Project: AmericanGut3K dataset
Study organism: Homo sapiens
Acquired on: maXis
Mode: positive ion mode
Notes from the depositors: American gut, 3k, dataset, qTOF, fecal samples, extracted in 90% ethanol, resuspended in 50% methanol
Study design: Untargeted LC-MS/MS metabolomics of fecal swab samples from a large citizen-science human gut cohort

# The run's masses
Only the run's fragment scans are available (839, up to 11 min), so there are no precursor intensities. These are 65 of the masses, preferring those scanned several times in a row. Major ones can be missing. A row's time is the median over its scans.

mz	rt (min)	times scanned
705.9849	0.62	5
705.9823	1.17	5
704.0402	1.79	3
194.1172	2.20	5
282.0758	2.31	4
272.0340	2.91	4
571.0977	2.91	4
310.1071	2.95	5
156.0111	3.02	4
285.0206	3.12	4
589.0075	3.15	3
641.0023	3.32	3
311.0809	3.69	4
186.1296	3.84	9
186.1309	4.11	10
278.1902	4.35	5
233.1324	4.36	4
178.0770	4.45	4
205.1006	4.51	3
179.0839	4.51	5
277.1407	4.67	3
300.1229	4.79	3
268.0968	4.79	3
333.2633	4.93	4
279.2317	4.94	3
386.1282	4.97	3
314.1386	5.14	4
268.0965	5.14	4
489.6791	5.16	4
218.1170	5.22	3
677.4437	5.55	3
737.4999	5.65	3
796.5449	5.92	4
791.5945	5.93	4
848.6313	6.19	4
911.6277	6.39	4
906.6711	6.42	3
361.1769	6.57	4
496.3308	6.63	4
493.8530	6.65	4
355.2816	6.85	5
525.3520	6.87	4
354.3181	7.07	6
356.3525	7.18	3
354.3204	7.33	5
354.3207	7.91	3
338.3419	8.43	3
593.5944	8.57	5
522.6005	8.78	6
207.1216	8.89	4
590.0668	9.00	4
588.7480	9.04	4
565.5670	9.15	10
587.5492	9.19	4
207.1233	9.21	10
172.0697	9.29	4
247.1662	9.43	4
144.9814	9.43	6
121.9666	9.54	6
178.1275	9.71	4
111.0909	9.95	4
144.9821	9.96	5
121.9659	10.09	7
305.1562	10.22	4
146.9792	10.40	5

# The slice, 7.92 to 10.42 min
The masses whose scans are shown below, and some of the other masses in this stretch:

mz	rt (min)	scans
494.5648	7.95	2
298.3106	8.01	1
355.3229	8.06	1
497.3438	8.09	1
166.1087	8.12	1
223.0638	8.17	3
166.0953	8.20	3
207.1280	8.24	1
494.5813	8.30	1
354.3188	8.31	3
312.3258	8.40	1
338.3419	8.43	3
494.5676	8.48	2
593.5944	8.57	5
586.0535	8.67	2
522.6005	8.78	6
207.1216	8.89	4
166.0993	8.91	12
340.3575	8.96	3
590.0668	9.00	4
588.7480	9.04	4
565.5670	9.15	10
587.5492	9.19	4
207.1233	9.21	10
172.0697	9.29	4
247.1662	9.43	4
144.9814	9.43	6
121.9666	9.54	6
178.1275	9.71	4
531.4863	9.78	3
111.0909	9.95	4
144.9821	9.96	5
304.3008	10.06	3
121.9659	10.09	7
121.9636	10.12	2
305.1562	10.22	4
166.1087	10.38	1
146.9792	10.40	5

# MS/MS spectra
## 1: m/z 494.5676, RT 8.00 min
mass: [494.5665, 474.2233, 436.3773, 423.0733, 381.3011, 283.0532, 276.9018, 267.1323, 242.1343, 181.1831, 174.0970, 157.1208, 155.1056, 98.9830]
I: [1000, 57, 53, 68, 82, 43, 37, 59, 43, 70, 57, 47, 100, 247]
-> Best ion formula, uncertain: C34H72N+. This scan alone may not settle the call.

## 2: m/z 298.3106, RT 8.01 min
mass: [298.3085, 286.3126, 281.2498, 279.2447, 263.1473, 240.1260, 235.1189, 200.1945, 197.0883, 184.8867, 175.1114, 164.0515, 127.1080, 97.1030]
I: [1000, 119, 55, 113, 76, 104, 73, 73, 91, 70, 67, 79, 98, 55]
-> Best ion formula, uncertain: C19H40NO+.

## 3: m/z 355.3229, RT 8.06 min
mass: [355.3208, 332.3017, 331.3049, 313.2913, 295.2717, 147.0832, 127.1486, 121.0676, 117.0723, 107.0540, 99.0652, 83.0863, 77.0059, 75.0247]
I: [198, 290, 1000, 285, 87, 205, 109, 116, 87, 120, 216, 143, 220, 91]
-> Best ion formula, uncertain: C22H43O3+. This scan alone may not settle the call. Much of the strong signal is not assigned to this ion.

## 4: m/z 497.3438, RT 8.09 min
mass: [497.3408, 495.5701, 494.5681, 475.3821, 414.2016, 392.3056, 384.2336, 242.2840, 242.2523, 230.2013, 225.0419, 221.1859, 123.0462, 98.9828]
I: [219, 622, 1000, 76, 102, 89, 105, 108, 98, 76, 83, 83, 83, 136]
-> Best ion formula, uncertain: C28H49O7+. This scan alone may not settle the call. Much of the strong signal is not assigned to this ion.

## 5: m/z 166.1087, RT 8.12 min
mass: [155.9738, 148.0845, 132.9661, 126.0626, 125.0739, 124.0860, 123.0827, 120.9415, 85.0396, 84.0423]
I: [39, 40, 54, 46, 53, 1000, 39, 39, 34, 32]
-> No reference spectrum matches. Tentative formulas, best first: C7H12N5+ 0.18. Small ions: 124.0860 C6H10N3+.

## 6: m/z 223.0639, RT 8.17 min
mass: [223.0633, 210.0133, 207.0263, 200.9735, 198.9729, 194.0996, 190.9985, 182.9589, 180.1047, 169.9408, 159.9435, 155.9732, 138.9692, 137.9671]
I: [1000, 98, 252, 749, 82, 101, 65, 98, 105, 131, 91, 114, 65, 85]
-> Best ion formula, uncertain: C9H19S3+. This scan alone may not settle the call. Much of the strong signal is not assigned to this ion.

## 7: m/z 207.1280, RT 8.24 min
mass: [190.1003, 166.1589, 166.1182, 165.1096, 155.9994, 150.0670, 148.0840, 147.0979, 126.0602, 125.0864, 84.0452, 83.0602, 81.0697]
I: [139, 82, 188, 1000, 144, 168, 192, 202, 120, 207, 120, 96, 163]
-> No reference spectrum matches. No confident formula. Mass differences fit NH3 to 190.1003.

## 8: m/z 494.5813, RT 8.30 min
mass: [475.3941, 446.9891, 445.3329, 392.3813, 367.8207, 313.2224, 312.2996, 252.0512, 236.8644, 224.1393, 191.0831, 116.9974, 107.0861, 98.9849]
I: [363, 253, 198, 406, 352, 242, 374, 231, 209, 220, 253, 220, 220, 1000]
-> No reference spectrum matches. No confident formula. Small ions: 107.0861 C8H11+.

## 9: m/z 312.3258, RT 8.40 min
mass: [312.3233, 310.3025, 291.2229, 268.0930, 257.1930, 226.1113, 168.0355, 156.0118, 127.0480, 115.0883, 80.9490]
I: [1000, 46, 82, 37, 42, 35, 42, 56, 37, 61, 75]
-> Best ion formula, uncertain: C20H42NO+. This scan alone may not settle the call.

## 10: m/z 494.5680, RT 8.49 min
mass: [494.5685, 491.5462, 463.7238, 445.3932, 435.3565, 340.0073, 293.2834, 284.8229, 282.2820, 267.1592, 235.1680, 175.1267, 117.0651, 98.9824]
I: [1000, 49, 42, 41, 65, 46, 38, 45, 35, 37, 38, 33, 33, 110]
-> Best ion formula, uncertain: C34H72N+. This scan alone may not settle the call.

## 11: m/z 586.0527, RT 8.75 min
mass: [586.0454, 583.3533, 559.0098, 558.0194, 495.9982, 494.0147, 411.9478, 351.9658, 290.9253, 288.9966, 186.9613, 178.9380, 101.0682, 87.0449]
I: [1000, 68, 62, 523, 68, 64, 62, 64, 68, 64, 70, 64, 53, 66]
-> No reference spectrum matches. No confident formula. Mass differences fit C2H4 to 558.0194. Small ions: 87.0449 C4H7O2+.

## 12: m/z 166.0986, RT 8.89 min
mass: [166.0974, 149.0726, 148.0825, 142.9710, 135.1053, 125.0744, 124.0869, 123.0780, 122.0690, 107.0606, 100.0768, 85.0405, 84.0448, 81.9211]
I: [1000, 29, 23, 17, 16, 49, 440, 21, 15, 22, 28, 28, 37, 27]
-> Best ion formula, uncertain: C8H12N3O+. This scan alone may not settle the call. Estimated probability 0.58.
Structure candidates for C8H11N3O [M+H]+, most likely first:
  CC(=O)Nc1cnc(C)nc1C (in silico), p=4%
  N-(2,5-dimethylpyrimidin-4-yl)acetamide, CC(=O)Nc1nc(C)ncc1C (in silico), p=4%
  N-(4,6-dimethylpyrimidin-2-yl)acetamide, CC(=O)Nc1nc(C)cc(C)n1, p=3%
  1-(4,6-dimethyl-1,3,5-triazin-2-yl)propan-2-one, CC(=O)Cc1nc(C)nc(C)n1, p=3%
  something else, p=86%
Peaks:
  m/z 166.0974 precursor
  m/z 124.0869 C6H10N3+ (C2H2O lost)
  m/z 107.0606 C6H7N2+ (C2H5NO lost)
  m/z 84.0448 C4H6NO+ (C4H6N2 lost)

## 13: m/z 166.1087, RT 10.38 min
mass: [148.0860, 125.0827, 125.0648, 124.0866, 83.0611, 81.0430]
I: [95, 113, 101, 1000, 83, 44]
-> Likely formula C7H11N5 ([M+H]+, ion C7H12N5+). Estimated probability 0.94.
Structure candidates for C7H11N5 [M+H]+, most likely first:
  2-(4,6-dimethylpyrimidin-2-yl)guanidine, Cc1cc(C)nc(N=C(N)N)n1, p=21%
  2-(2,6-dimethylpyrimidin-4-yl)guanidine, Cc1cc(N=C(N)N)nc(C)n1, p=8%
  something else, p=71%
Peaks:
  m/z 125.0827 C5H9N4+ (C2H3N lost)
  m/z 124.0866 C6H10N3+ (CH2N2 lost)
  m/z 83.0611 C4H7N2+ (C3H5N3 lost)

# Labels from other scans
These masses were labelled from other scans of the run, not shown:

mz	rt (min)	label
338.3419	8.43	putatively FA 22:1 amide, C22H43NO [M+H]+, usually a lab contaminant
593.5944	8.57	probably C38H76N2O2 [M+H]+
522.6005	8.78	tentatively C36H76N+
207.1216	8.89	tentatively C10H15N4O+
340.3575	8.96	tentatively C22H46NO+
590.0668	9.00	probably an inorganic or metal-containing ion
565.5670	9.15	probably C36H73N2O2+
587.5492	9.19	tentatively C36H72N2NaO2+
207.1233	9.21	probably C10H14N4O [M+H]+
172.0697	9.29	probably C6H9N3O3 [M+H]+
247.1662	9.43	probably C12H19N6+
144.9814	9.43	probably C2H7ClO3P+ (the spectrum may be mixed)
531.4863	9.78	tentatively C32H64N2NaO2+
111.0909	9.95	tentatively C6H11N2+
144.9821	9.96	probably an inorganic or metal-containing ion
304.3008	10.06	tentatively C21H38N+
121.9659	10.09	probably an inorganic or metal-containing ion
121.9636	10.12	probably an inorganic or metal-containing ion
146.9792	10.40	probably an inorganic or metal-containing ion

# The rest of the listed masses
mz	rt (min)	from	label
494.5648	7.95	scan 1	tentatively C34H72N+
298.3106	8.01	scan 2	tentatively C19H40NO+
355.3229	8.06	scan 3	tentatively C22H43O3+ (the spectrum may be mixed)
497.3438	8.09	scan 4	tentatively C28H49O7+ (the spectrum may be mixed)
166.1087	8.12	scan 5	not assigned
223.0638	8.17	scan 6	tentatively C9H19S3+ (the spectrum may be mixed)
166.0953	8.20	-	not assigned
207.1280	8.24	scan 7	not assigned
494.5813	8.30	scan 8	not assigned
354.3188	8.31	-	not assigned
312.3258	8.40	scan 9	tentatively C20H42NO+
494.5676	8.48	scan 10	tentatively C34H72N+
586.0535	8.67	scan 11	not assigned
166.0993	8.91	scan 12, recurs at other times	tentatively C8H12N3O+ (perhaps background, or a peak's tail)
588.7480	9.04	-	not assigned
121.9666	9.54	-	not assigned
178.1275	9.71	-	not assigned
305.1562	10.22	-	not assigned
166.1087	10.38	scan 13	probably C7H11N5 [M+H]+